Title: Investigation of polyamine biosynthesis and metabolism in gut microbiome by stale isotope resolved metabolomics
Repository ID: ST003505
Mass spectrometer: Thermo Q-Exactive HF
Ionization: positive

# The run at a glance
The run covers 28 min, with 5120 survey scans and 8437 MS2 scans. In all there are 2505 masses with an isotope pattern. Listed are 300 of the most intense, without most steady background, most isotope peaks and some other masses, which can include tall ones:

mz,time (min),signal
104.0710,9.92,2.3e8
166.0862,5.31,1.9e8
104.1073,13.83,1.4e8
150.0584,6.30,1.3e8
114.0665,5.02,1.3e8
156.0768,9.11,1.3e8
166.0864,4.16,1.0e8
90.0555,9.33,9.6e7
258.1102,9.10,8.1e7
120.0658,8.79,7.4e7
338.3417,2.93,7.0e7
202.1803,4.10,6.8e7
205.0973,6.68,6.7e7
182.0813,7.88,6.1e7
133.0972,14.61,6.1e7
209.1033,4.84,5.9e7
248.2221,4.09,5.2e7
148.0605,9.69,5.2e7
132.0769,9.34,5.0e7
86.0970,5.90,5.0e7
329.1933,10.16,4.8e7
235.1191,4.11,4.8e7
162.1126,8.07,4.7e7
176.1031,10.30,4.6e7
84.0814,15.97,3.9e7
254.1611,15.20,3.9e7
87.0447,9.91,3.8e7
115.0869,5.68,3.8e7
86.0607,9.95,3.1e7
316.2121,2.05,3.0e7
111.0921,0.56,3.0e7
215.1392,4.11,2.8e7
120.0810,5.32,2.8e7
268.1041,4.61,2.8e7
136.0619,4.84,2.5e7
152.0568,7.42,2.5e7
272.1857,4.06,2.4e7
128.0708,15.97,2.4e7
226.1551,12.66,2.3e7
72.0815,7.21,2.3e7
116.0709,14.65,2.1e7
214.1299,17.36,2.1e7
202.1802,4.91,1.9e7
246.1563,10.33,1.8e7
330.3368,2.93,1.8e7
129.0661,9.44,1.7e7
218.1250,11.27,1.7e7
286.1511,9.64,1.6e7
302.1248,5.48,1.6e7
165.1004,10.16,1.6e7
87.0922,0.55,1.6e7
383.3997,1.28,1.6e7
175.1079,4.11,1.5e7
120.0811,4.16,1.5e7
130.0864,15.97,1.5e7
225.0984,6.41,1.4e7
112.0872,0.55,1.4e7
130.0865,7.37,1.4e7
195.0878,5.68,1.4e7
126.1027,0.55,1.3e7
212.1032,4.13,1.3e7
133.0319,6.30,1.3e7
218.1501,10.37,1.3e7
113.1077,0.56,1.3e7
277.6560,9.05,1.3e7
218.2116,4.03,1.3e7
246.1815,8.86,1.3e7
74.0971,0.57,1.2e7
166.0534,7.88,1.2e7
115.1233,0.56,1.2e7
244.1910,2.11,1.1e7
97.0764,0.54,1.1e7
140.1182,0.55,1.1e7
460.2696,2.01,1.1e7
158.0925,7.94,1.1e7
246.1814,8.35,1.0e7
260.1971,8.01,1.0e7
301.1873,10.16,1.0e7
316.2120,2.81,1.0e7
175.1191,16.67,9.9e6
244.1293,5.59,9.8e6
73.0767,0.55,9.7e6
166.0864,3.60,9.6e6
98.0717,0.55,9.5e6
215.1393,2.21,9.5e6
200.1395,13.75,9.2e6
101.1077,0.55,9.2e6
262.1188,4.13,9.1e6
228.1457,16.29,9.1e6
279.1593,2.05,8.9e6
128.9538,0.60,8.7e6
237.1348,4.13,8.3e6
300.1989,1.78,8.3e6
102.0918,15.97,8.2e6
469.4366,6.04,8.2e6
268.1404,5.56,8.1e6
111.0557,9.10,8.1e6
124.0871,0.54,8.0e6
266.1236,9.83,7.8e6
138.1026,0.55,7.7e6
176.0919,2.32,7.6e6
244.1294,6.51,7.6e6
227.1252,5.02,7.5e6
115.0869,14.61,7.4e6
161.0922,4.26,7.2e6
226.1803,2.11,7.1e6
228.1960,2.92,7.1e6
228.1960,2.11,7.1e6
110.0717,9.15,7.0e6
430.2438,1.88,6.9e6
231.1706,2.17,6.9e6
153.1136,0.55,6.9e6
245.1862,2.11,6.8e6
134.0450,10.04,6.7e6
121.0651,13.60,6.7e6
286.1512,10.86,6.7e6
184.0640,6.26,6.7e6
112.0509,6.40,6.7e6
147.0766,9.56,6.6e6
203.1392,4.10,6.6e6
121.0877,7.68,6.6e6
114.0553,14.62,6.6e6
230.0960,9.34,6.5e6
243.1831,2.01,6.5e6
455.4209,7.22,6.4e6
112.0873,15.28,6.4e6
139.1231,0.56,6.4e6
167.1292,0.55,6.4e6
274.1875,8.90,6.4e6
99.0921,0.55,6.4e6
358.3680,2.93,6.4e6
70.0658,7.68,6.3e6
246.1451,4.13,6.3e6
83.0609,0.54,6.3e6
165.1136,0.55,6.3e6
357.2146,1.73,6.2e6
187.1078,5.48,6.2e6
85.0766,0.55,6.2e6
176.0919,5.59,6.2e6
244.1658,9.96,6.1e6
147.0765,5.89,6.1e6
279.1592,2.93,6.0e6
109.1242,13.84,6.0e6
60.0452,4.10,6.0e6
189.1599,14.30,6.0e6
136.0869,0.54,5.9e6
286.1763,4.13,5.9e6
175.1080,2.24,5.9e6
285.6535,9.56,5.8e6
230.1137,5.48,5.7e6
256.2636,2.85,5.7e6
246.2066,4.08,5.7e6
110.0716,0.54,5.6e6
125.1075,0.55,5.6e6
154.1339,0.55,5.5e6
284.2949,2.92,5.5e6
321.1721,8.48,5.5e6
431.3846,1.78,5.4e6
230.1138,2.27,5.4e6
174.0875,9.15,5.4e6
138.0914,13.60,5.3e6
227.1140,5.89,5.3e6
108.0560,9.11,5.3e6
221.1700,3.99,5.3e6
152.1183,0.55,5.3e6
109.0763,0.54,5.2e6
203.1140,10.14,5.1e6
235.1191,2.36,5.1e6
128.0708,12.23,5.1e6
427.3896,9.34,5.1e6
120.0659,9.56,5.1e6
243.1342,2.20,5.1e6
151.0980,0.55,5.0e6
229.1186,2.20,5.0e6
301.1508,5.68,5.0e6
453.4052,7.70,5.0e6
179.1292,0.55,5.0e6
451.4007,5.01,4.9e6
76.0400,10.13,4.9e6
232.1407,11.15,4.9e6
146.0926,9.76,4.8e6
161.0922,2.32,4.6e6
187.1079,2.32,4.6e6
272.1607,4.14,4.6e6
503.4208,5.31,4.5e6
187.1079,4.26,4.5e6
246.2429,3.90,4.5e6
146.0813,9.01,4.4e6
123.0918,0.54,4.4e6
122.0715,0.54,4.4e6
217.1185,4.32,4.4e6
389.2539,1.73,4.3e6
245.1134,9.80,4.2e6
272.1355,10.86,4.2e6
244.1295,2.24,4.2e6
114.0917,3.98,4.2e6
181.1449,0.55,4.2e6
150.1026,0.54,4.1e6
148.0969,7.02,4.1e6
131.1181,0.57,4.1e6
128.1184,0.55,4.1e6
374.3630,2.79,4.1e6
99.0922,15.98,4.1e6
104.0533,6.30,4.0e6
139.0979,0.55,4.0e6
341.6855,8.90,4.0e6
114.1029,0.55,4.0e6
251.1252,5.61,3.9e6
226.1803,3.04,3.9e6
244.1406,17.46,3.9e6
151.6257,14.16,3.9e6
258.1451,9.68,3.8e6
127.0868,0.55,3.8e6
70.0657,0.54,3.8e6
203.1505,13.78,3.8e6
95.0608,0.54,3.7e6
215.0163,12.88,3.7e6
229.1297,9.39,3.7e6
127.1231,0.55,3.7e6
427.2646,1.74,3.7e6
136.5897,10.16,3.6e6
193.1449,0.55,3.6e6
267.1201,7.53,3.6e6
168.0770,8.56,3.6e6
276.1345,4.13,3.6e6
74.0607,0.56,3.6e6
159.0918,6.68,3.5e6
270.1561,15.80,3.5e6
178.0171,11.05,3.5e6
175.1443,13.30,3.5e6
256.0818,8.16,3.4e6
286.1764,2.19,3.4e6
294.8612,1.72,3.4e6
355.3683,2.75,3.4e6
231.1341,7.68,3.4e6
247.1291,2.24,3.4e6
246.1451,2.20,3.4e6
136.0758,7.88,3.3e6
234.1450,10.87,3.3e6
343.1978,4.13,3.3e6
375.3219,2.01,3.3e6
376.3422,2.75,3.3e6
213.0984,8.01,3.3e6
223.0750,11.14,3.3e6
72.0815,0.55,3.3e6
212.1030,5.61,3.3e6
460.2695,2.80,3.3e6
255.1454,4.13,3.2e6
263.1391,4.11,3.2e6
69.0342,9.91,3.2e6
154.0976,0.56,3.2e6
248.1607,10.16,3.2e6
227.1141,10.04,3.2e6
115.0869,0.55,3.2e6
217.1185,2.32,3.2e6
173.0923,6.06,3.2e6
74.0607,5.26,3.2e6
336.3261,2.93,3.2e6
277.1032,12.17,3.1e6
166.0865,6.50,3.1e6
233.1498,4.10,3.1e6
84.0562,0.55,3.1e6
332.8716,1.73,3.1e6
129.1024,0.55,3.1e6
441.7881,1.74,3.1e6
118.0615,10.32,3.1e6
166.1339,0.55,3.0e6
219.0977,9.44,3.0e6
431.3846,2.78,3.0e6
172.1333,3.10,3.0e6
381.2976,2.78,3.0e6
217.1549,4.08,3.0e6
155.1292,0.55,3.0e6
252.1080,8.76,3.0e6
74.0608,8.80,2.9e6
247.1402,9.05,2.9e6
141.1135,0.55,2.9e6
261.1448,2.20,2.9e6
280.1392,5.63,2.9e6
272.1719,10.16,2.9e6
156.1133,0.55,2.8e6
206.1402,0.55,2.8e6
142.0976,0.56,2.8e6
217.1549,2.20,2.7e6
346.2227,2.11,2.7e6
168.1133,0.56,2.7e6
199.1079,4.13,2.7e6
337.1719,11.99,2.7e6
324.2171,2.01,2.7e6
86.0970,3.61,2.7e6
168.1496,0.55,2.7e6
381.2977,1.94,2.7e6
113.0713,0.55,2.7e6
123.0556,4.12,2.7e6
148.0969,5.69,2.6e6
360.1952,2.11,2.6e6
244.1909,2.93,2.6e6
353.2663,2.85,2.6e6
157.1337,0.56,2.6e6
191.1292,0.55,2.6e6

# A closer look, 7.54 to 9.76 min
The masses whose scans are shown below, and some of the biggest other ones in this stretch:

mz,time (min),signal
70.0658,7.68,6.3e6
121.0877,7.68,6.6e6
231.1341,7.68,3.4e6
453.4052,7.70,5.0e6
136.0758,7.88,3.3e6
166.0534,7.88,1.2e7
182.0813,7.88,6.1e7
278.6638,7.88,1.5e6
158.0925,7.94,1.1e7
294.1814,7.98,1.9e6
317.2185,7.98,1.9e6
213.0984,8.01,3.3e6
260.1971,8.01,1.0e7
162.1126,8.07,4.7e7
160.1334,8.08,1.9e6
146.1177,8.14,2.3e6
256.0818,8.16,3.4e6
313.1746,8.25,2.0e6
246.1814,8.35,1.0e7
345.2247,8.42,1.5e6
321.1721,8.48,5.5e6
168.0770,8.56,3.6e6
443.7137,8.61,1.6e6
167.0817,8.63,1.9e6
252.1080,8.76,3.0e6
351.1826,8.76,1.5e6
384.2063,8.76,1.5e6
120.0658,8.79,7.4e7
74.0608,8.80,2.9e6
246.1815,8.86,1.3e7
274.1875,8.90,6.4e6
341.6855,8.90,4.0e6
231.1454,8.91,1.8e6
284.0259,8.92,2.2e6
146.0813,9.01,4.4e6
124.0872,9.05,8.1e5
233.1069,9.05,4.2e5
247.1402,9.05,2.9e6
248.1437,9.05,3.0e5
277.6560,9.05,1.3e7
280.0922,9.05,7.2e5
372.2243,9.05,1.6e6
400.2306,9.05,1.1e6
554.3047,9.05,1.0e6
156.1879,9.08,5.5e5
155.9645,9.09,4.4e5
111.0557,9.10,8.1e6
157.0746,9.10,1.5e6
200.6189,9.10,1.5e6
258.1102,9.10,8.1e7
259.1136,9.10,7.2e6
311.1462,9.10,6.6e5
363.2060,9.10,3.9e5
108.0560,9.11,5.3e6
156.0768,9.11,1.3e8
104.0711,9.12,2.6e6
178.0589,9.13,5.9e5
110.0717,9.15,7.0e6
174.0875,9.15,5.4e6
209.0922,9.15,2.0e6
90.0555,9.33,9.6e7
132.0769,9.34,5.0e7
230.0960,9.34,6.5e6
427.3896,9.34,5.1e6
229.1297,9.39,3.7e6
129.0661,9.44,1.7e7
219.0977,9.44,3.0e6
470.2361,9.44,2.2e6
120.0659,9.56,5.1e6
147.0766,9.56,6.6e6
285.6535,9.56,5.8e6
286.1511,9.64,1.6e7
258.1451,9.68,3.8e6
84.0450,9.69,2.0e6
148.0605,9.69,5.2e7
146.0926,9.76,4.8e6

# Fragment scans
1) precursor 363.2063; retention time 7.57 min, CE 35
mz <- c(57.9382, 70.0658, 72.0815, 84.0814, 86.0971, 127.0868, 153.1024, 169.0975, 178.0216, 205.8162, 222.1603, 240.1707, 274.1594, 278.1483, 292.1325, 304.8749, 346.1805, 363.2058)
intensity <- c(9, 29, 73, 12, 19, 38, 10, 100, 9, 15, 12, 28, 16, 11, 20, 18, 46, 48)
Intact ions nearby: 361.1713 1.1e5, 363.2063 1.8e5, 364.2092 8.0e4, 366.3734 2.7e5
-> Mass differences fit NH3 to 346.1805. Tentative formulas, best first: C23H27N2O2+, score 0.69. Top candidate: [M+H]+ of C23H26N2O2. Assuming C23H27N2O2+: peaks explained: 346.1805 C23H24NO2+, 274.1594 C20H20N+, 169.0975 C8H13N2O2+, 153.1024 C8H13N2O+, 127.0868 C6H11N2O+, 86.0971 C5H12N+, 84.0814 C5H10N+, 72.0815 C4H10N+, 70.0658 C4H8N+.

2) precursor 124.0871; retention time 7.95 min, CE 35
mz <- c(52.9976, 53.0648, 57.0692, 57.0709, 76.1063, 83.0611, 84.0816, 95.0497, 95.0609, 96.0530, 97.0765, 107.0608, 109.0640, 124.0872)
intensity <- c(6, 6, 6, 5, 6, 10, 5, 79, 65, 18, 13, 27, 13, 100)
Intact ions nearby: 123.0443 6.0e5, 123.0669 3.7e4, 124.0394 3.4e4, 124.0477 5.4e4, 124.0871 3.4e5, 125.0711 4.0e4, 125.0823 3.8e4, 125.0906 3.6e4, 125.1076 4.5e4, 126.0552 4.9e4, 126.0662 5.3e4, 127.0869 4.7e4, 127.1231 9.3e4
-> Composition C6H10N3+; not identified further.
Peaks: 57.0692: C4H9+; 57.0709: C4H9+; 83.0611: C4H7N2+; 84.0816: C5H10N+; 95.0609: C5H7N2+; 97.0765: C5H9N2+; 107.0608: C6H7N2+; 109.0640: C5H7N3+•; 124.0872: precursor

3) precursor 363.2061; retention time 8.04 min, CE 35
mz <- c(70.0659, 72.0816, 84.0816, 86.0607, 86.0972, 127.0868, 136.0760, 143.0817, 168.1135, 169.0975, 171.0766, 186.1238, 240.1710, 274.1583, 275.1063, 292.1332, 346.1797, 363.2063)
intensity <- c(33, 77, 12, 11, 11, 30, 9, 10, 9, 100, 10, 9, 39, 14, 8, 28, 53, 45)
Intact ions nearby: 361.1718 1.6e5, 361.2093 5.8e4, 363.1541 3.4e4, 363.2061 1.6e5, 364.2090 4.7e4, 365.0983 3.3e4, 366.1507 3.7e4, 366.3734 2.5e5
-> Ion C15H31N4O4S+, likely [M+H]+ of C15H30N4O4S; structure open.
Peaks: 70.0659: C4H8N+; 72.0816: C4H10N+; 84.0816: C5H10N+; 86.0607: C4H8NO+; 86.0972: C5H12N+; 127.0868: C6H11N2O+; 136.0760: C8H10NO+; 143.0817: C6H11N2O2+; 168.1135: C8H14N3O+; 169.0975: C8H13N2O2+; 171.0766: C7H11N2O3+; 186.1238: C8H16N3O2+; 240.1710: C12H22N3O2+; 275.1063: C11H19N2O4S+; 292.1332: C11H22N3O4S+; 346.1797: C15H28N3O4S+; 363.2063: precursor

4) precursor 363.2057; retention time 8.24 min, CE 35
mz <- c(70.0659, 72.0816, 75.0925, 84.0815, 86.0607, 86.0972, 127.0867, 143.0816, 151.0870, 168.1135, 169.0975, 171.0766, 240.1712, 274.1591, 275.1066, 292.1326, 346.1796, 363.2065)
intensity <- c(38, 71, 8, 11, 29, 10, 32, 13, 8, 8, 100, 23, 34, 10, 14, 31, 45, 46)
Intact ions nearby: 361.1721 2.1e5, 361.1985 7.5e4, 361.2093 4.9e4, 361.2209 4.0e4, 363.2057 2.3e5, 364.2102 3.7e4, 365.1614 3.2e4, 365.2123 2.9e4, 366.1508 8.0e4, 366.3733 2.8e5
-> Ion C15H31N4O4S+, likely [M+H]+ of C15H30N4O4S; structure open.
Peaks: 70.0659: C4H8N+; 72.0816: C4H10N+; 75.0925: C3H11N2+; 84.0815: C5H10N+; 86.0607: C4H8NO+; 86.0972: C5H12N+; 127.0867: C6H11N2O+; 143.0816: C6H11N2O2+; 151.0870: C8H11N2O+; 168.1135: C8H14N3O+; 169.0975: C8H13N2O2+; 171.0766: C7H11N2O3+; 240.1712: C12H22N3O2+; 274.1591: C12H24N3O2S+; 275.1066: C11H19N2O4S+; 363.2065: precursor

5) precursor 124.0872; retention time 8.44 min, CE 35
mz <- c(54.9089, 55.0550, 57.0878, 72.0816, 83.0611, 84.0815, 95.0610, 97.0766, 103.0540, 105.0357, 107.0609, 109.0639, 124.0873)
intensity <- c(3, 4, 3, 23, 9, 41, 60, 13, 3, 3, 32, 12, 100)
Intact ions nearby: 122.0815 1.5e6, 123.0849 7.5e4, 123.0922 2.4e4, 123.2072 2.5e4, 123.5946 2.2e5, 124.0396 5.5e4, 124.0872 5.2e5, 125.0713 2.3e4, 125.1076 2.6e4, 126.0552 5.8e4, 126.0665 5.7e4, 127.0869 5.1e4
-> Composition C6H10N3+; not identified further. Possibly formed in the source.
Peaks: 55.0550: C4H7+; 83.0611: C4H7N2+; 84.0815: C5H10N+; 95.0610: C5H7N2+; 97.0766: C5H9N2+; 107.0609: C6H7N2+; 109.0639: C5H7N3+•; 124.0873: precursor

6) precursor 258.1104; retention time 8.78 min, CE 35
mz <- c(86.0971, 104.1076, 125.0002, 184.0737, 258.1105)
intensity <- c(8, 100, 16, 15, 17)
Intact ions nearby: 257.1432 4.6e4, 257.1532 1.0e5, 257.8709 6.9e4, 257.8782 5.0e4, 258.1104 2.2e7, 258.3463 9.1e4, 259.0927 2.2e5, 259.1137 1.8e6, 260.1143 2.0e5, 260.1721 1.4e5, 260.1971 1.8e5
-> C8H20NO6P, seen as [M+H]+. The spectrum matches Glycero-3-phosphocholine, C[N+](C)(C)CCOP(=O)([O-])OCC(O)CO (MSI level 2). (Lipids and lipid-like molecules / Glycerophospholipids).
Peaks: 86.0971: C5H12N+; 104.1076: C5H14NO+; 125.0002: C2H6O4P+; 184.0737: C5H15NO4P+; 258.1105: precursor

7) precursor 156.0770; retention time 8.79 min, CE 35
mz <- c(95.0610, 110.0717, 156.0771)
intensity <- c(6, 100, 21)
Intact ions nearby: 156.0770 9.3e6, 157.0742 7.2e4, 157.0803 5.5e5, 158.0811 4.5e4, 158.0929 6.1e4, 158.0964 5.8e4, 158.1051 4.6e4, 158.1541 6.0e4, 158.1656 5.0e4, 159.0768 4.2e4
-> histidine, NC(Cc1c[nH]cn1)C(=O)O; C6H9N3O2, [M+H]+. No standard was run. Class: Carboxylic acids and derivatives.
Peaks: 95.0610: C5H7N2+; 110.0717: C5H8N3+ histidine immonium; 156.0771: precursor
Structure candidates for C6H9N3O2 [M+H]+, most likely first: histidine, NC(Cc1c[nH]cn1)C(=O)O: 0.91; none of these: 0.09

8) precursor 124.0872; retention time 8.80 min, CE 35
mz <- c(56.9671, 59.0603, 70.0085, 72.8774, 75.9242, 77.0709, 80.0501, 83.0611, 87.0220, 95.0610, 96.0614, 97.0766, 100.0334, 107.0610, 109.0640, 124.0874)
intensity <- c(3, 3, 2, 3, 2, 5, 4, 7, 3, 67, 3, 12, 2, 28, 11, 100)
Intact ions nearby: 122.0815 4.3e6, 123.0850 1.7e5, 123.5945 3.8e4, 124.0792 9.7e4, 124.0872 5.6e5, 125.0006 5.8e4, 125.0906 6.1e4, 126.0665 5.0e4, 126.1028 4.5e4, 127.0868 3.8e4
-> Composition C6H10N3+; not identified further. Possibly formed in the source.
Peaks: 59.0603: C2H7N2+; 80.0501: C5H6N+; 83.0611: C4H7N2+; 95.0610: C5H7N2+; 97.0766: C5H9N2+; 107.0610: C6H7N2+; 109.0640: C5H7N3+•; 124.0874: precursor

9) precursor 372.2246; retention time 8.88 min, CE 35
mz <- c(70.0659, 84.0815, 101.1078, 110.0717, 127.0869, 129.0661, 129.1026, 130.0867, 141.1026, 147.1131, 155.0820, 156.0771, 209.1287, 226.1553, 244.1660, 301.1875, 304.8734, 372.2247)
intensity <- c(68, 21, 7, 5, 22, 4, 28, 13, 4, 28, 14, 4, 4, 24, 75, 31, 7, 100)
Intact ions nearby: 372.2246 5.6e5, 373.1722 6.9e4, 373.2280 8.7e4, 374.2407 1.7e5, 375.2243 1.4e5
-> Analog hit: alanylprolyllysine | CC(N)C(=O)N1CCCC1C(=O)NC(CCCCN)C(=O)O | [M+H]+ | delta +57.0215 | +C2H3NO. Likely C16H29N5O5, observed as [M+H]+. The formula is firmer than the structure.
Peaks: 70.0659: C4H8N+; 84.0815: C5H10N+; 101.1078: C5H13N2+; 127.0869: C6H11N2O+; 129.1026: C6H13N2O+; 130.0867: C6H12NO2+; 141.1026: C7H13N2O+; 147.1131: C6H15N2O2+; 155.0820: C7H11N2O2+; 209.1287: C11H17N2O2+; 226.1553: C11H20N3O2+; 244.1660: C11H22N3O3+; 301.1875: C13H25N4O4+; 372.2247: precursor

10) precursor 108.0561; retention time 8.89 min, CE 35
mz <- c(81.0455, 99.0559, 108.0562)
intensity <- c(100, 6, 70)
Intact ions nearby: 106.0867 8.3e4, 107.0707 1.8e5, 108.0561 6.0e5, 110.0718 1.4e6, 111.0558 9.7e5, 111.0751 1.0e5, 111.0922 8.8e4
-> Ion C5H6N3+, likely [M+H]+ of C5H5N3; structure open.
Peaks: 81.0455: C4H5N2+; 108.0562: precursor

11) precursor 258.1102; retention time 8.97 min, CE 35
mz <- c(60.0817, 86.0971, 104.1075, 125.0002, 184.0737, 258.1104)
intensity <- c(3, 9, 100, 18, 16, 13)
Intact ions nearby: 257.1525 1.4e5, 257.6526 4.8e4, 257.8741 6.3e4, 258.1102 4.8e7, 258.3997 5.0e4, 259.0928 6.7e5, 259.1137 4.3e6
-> Level 2: Glycero-3-phosphocholine | C8H20NO6P | [M+H]+ | C[N+](C)(C)CCOP(=O)([O-])OCC(O)CO. Class: Lipids and lipid-like molecules / Glycerophospholipids.
Peaks: 60.0817: C3H10N+; 86.0971: C5H12N+; 104.1075: C5H14NO+; 125.0002: C2H6O4P+; 184.0737: C5H15NO4P+; 258.1104: precursor

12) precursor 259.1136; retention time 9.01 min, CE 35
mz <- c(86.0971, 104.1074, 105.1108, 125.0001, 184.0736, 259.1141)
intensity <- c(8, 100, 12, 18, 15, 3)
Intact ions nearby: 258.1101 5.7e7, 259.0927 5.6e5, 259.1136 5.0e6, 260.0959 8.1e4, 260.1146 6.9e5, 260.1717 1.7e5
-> Composition C8H21NO6P+; not identified further. Class: Glycerophospholipids. The selected precursor is its M+1 isotope peak.

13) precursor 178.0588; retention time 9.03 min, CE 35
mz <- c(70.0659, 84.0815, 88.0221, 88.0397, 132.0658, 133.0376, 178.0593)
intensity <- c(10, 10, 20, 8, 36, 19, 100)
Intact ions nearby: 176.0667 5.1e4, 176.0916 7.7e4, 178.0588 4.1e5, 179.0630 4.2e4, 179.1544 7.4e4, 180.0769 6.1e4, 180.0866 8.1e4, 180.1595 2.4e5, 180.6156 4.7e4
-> This mass peaks at the same time as that of scan 7, and together they fit one molecule, C6H9N3O2, as [M+H]+ there and [M+Na]+ here. So this ion is probably C6H9N3NaO2+.

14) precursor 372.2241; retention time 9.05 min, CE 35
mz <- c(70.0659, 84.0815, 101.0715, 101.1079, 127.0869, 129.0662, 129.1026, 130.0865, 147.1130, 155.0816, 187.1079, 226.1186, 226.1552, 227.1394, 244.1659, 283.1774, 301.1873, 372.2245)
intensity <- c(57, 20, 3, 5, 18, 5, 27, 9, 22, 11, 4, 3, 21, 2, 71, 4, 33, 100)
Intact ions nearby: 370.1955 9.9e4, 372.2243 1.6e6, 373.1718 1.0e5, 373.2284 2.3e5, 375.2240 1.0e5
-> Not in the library, but it fragments like alanylprolyllysine (CC(N)C(=O)N1CCCC1C(=O)NC(CCCCN)C(=O)O) offset by +57.0215 = +C2H3NO. Likely C16H29N5O5, observed as [M+H]+. Treat the relationship as a lead only.
Peaks: 70.0659: C4H8N+; 84.0815: C5H10N+; 101.1079: C5H13N2+; 127.0869: C6H11N2O+; 129.1026: C6H13N2O+; 130.0865: C6H12NO2+; 147.1130: C6H15N2O2+; 155.0816: C7H11N2O2+; 187.1079: C8H15N2O3+; 226.1186: C10H16N3O3+; 226.1552: C11H20N3O2+; 227.1394: C11H19N2O3+; 244.1659: C11H22N3O3+; 283.1774: C13H23N4O3+; 301.1873: C13H25N4O4+; 372.2245: precursor

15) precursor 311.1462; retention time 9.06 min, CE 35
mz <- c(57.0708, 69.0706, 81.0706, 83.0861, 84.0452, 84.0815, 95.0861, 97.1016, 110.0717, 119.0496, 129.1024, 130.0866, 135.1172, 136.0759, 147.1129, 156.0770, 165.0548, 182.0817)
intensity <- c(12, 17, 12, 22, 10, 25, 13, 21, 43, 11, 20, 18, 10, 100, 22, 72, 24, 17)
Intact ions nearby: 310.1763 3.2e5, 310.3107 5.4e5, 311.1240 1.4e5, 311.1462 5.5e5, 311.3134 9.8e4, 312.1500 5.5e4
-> This mass peaks at the same time as that of scan 7, and the two masses fit one molecule, C6H9N3O2, as [M+H]+ there and [2M+H]+ here. [2M+H]+ of C6H9N3O2, probably histidine, NC(Cc1c[nH]cn1)C(=O)O. This ion alone may not settle the call.
Peaks: 57.0708: C4H9+; 69.0706: C5H9+; 81.0706: C6H9+; 83.0861: C6H11+; 84.0452: C4H6NO+; 84.0815: C5H10N+; 95.0861: C7H11+; 97.1016: C7H13+; 110.0717: C5H8N3+ histidine immonium; 119.0496: C8H7O+; 129.1024: C6H13N2O+; 130.0866: C6H12NO2+; 136.0759: C8H10NO+; 147.1129: C6H15N2O2+; 156.0770: C6H10N3O2+; 182.0817: C9H12NO3+

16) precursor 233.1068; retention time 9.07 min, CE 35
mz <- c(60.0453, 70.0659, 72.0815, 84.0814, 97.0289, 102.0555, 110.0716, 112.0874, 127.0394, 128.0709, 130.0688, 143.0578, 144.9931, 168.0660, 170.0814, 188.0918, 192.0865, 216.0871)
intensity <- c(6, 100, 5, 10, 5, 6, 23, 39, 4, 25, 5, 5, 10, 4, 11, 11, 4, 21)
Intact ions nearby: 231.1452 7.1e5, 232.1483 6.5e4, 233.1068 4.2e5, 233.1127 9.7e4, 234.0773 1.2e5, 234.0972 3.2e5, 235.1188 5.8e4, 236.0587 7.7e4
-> Small ions: 128.0709 C6H10NO2+, 112.0874 C5H10N3+, 110.0716 C5H8N3+, 102.0555 C4H8NO2+, 84.0814 C5H10N+, 72.0815 C4H10N+, 70.0659 C4H8N+. Commonly read as 110.0716 (histidine immonium), 70.0659 (proline immonium), though other structures fit. Tentative formulas, best first: C8H17N4O2S+, score 0.38.

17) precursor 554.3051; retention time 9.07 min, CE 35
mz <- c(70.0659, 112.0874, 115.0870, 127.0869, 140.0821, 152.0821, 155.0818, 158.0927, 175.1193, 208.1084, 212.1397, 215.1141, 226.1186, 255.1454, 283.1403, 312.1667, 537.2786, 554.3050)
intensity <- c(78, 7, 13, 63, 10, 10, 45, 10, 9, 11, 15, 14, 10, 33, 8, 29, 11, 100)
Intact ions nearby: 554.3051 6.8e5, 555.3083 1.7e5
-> Tentatively CC(NC(=O)C1CCCN1C(=O)CN)C(=O)NCC(=O)N1CCCC1C(=O)NC(CCCN=C(N)N)C(=O)O or a related isomer (C23H39N9O7, [M+H]+). Class: Polypeptides.
Peaks: 70.0659: C4H8N+; 112.0874: C5H10N3+; 115.0870: C5H11N2O+; 127.0869: C6H11N2O+; 140.0821: C6H10N3O+; 152.0821: C7H10N3O+; 155.0818: C7H11N2O2+; 158.0927: C6H12N3O2+; 175.1193: C6H15N4O2+; 208.1084: C10H14N3O2+; 212.1397: C10H18N3O2+; 215.1141: C8H15N4O3+; 226.1186: C10H16N3O3+; 312.1667: C11H20N8O3+•; 537.2786: C23H37N8O7+; 554.3050: precursor
Structure candidates for C23H39N9O7 [M+H]+, most likely first: CC(NC(=O)C1CCCN1C(=O)CN)C(=O)NCC(=O)N1CCCC1C(=O)NC(CCCN=C(N)N)C(=O)O: 0.15; none of these: 0.85

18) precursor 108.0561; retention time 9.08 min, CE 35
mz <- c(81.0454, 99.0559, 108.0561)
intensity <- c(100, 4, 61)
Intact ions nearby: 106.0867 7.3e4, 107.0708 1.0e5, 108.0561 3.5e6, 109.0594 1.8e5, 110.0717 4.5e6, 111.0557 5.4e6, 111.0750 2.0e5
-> Ion C5H6N3+, likely [M+H]+ of C5H5N3; structure open.
Peaks: 81.0454: C4H5N2+; 108.0561: precursor
Structure candidates for C5H5N3 [M+H]+, most likely first: 2-(1H-imidazol-5-yl)acetonitrile, N#CCc1cnc[nH]1: 0.12; 2-(1H-pyrazol-5-yl)acetonitrile, N#CCc1ccn[nH]1: 0.05; none of these: 0.83

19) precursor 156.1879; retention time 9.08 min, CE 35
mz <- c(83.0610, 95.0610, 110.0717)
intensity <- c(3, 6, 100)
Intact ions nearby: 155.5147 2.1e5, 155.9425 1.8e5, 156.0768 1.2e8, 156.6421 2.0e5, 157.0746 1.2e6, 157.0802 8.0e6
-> No annotation. The spectrum may be mixed.

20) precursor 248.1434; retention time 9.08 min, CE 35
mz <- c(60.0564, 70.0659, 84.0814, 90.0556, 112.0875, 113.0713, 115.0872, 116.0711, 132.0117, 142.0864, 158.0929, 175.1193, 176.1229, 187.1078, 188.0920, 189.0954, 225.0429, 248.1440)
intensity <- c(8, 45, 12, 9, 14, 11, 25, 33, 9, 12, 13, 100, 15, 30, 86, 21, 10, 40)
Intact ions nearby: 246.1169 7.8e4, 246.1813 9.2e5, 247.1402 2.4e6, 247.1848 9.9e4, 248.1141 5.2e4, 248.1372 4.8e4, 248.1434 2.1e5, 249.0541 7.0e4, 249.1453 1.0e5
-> Tentative composition C9H19N4O4+. The selected precursor is its M+1 isotope peak.

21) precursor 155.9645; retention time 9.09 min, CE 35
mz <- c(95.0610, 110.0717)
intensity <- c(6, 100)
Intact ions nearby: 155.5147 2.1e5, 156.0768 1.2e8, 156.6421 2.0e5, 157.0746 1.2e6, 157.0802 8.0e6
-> No confident match or formula. The spectrum may be mixed.

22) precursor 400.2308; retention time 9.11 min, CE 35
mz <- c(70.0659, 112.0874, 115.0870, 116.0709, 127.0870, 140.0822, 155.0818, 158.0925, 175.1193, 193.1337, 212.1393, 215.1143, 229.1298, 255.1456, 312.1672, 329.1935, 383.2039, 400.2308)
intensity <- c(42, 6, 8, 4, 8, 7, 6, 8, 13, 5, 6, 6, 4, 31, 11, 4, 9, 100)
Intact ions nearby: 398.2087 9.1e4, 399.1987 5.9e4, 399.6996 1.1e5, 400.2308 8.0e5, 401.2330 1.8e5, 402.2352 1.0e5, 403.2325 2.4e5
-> Ion C16H30N7O5+, likely [M+H]+ of C16H29N7O5; structure open. Class: Polypeptides.
Peaks: 70.0659: C4H8N+; 112.0874: C5H10N3+; 115.0870: C5H11N2O+; 116.0709: C5H10NO2+; 127.0870: C6H11N2O+; 140.0822: C6H10N3O+; 155.0818: C7H11N2O2+; 158.0925: C6H12N3O2+; 175.1193: C6H15N4O2+; 193.1337: C11H17N2O+; 212.1393: C10H18N3O2+; 215.1143: C8H15N4O3+; 229.1298: C9H17N4O3+; 255.1456: C11H19N4O3+; 312.1672: C13H22N5O4+; 329.1935: C13H25N6O4+; 400.2308: precursor

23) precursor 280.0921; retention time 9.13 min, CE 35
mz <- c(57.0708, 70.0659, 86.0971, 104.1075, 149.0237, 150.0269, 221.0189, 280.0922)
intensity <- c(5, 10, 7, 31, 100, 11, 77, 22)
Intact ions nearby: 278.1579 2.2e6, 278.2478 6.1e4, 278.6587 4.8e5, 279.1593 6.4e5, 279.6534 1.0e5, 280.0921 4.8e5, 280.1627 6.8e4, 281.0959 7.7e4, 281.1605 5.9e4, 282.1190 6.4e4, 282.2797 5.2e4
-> This mass peaks at the same time as that of scan 6, and the two masses fit one molecule, C8H20NO6P, as [M+H]+ there and [M+Na]+ here. [M+Na]+ of C8H20NO6P, probably Glycero-3-phosphocholine, C[N+](C)(C)CCOP(=O)([O-])OCC(O)CO. Class: Glycerophospholipids.
Peaks: 57.0708: C4H9+; 70.0659: C4H8N+; 86.0971: C5H12N+; 104.1075: C5H14NO+ choline; 221.0189: C5H11NaO6P+ (piece *CCOP(=O)([O-])OCC(O)CO); 280.0922: precursor
Structure candidates for C8H20NO6P [M+Na]+, most likely first: Glycero-3-phosphocholine, C[N+](C)(C)CCOP(=O)([O-])OCC(O)CO: 0.90; beta-glycerylphosphocholine, C[N+](C)(C)CCOP(=O)([O-])OC(CO)CO: 0.04; none of these: 0.06

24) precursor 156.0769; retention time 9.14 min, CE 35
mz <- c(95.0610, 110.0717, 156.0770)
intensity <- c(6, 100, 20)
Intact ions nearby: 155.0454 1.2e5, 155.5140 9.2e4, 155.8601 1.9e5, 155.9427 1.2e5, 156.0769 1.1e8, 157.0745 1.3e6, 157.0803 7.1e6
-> Composition C6H10N3O2+; not identified further. Class: Carboxylic acids and derivatives.
Peaks: 95.0610: C5H7N2+; 110.0717: C5H8N3+; 156.0770: precursor

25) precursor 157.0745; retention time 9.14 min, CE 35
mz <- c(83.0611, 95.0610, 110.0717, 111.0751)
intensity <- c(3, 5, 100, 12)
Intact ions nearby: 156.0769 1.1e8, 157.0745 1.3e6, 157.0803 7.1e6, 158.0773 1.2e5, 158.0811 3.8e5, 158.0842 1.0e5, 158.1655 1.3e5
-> Small ions: 110.0717 C5H8N3+, 95.0610 C5H7N2+. Commonly read as 110.0717 (histidine immonium), though other structures fit. The spectrum may be mixed.

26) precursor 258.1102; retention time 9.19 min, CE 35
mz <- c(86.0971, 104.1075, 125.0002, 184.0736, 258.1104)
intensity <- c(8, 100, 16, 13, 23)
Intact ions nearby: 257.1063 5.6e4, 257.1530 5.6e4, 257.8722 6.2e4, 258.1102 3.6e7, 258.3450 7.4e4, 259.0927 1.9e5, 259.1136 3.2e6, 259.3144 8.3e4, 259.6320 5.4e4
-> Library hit: Glycero-3-phosphocholine; C8H20NO6P; [M+H]+; C[N+](C)(C)CCOP(=O)([O-])OCC(O)CO. Compound class: Lipids and lipid-like molecules > Glycerophospholipids.
Peaks: 86.0971: C5H12N+; 104.1075: C5H14NO+; 125.0002: C2H6O4P+; 184.0736: C5H15NO4P+; 258.1104: precursor

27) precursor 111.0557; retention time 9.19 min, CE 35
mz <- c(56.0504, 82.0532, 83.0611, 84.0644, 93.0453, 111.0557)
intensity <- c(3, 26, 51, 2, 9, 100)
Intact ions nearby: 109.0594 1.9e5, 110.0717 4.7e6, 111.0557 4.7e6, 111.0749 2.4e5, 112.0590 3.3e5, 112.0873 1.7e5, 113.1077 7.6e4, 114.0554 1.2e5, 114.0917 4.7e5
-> [M+H]+ of C5H6N2O, probably Imidazole-4-acetaldehyde, O=CCc1c[nH]cn1. Class: Azoles.
Peaks: 56.0504: C3H6N+; 83.0611: C4H7N2+; 93.0453: C5H5N2+; 111.0557: precursor
Structure candidates for C5H6N2O [M+H]+, most likely first: Imidazole-4-acetaldehyde, O=CCc1c[nH]cn1: 0.81; none of these: 0.19

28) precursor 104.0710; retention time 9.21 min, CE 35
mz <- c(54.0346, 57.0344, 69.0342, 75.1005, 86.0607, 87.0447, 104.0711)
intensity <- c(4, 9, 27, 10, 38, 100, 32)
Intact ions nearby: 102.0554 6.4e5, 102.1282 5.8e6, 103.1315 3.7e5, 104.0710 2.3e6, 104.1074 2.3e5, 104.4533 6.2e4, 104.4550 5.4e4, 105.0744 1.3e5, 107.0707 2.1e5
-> Ion C4H10NO2+, likely [M+H]+ of C4H9NO2; structure open.
Peaks: 54.0346: C3H4N+; 57.0344: C3H5O+; 69.0342: C4H5O+; 86.0607: C4H8NO+; 87.0447: C4H7O2+; 104.0711: precursor
Structure candidates for C4H9NO2 [M+H]+, most likely first: gamma-Aminobutyric acid, NCCCC(=O)O: 0.41; none of these: 0.59

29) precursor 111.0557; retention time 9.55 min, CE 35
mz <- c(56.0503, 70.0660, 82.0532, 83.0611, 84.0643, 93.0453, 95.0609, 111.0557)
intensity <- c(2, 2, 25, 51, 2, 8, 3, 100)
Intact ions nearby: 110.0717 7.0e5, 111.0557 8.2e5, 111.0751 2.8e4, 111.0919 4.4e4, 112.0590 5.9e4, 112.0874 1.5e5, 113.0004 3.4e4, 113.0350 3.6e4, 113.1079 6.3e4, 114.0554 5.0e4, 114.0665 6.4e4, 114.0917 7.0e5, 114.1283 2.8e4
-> [M+H]+ of C5H6N2O, probably Imidazole-4-acetaldehyde, O=CCc1c[nH]cn1. Class: Azoles.
Peaks: 83.0611: C4H7N2+; 93.0453: C5H5N2+; 111.0557: precursor
Structure candidates for C5H6N2O [M+H]+, most likely first: Imidazole-4-acetaldehyde, O=CCc1c[nH]cn1: 0.80; none of these: 0.20

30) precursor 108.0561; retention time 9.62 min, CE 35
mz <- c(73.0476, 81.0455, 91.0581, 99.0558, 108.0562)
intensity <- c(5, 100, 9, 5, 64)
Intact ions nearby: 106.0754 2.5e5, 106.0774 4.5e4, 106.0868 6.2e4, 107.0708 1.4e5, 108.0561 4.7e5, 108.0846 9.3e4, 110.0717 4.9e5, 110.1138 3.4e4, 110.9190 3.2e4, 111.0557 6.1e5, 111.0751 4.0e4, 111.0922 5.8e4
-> Ion C5H6N3+, likely [M+H]+ of C5H5N3; structure open.
Peaks: 81.0455: C4H5N2+; 108.0562: precursor
Structure candidates for C5H5N3 [M+H]+, most likely first: 2-(1H-pyrazol-5-yl)acetonitrile, N#CCc1ccn[nH]1: 0.07; 2-(1H-imidazol-5-yl)acetonitrile, N#CCc1cnc[nH]1: 0.07; none of these: 0.86

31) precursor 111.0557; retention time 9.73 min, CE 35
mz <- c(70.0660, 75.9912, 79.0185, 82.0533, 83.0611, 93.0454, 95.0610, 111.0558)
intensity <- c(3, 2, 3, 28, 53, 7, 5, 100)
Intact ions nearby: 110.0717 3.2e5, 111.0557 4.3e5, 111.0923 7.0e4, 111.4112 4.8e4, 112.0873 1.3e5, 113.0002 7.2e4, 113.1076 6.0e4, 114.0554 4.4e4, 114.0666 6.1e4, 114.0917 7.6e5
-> Ion C5H7N2O+, likely [M+H]+ of C5H6N2O; structure open. Class: Azoles.
Peaks: 83.0611: C4H7N2+; 93.0454: C5H5N2+; 111.0558: precursor
Structure candidates for C5H6N2O [M+H]+, most likely first: Imidazole-4-acetaldehyde, O=CCc1c[nH]cn1: 0.20; none of these: 0.80

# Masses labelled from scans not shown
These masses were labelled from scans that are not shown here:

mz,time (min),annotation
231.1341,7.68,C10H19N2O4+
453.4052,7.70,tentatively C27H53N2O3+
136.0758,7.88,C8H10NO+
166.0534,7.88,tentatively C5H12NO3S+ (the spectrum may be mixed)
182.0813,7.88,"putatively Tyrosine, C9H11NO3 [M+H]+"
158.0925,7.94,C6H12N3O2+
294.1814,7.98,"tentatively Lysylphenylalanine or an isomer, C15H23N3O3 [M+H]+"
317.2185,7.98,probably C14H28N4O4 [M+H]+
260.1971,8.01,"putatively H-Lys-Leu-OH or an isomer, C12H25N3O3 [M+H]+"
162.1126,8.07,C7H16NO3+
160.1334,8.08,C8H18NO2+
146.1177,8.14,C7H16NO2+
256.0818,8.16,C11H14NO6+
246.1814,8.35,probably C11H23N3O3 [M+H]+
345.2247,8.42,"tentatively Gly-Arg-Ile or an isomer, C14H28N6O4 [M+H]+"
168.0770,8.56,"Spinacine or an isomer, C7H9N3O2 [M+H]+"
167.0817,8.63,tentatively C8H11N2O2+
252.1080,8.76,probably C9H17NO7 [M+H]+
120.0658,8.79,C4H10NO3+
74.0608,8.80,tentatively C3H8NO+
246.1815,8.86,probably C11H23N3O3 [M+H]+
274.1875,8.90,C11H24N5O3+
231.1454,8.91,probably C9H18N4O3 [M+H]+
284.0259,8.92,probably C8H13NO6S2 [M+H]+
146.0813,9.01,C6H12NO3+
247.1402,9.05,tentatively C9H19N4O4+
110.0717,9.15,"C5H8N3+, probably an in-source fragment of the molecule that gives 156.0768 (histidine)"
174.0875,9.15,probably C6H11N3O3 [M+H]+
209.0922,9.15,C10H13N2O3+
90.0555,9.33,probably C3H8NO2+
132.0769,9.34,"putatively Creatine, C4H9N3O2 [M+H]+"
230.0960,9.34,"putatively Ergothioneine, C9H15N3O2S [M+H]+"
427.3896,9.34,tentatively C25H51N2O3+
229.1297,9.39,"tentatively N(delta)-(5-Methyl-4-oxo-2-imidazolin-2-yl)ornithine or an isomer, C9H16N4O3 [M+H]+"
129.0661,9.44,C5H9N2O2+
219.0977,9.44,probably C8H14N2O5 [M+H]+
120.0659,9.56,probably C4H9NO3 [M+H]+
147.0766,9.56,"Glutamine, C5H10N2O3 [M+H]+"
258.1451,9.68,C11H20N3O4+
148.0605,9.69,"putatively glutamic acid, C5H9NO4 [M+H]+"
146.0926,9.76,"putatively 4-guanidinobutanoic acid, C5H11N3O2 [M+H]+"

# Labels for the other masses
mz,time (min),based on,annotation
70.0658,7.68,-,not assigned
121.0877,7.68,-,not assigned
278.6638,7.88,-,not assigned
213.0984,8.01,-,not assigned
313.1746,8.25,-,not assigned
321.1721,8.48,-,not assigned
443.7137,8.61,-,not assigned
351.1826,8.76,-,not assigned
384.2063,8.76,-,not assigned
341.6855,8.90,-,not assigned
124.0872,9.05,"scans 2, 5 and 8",C6H10N3+
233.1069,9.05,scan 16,not assigned
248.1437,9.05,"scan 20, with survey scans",probably an isotope peak of 247.1402
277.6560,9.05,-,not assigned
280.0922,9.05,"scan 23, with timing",probably [M+Na]+ of the molecule that gives 258.1102 (putatively Glycero-3-phosphocholine)
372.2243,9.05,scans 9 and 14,probably C16H29N5O5 [M+H]+
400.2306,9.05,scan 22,probably C16H29N7O5 [M+H]+
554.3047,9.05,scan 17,"tentatively CC(NC(=O)C1CCCN1C(=O)CN)C(=O)NCC(=O)N1CCCC1C(=O)NC(CCCN=C(N)N)C(=O)O or an isomer, C23H39N9O7 [M+H]+"
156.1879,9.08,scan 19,not assigned
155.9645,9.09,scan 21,not assigned
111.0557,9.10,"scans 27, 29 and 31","likely Imidazole-4-acetaldehyde, C5H6N2O [M+H]+"
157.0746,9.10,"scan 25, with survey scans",probably an isotope peak of 156.0768
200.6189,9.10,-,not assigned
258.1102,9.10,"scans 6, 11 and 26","putatively Glycero-3-phosphocholine, C8H20NO6P [M+H]+"
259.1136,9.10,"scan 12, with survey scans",probably an isotope peak of 258.1102
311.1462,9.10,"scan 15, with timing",probably [2M+H]+ of the molecule that gives 156.0768 (histidine)
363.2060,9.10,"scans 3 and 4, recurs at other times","probably C15H30N4O4S [M+H]+ (perhaps background, or a peak's tail)"
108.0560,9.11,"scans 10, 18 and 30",probably C5H5N3 [M+H]+
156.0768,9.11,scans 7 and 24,"histidine, C6H9N3O2 [M+H]+"
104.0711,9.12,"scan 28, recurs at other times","probably C4H9NO2 [M+H]+ (perhaps background, or a peak's tail)"
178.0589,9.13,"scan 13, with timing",probably [M+Na]+ of the molecule that gives 156.0768 (histidine)
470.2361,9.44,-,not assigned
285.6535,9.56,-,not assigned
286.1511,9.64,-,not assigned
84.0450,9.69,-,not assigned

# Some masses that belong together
- At 9.10 min, 2 masses probably come from one molecule, putatively Glycero-3-phosphocholine (C8H20NO6P): 258.1102 [M+H]+ and 280.0922 [M+Na]+.
- At 9.11 min, 4 masses probably come from one molecule, histidine (C6H9N3O2): 156.0768 [M+H]+, 178.0589 [M+Na]+, 311.1462 [2M+H]+ and 110.0717 fragment.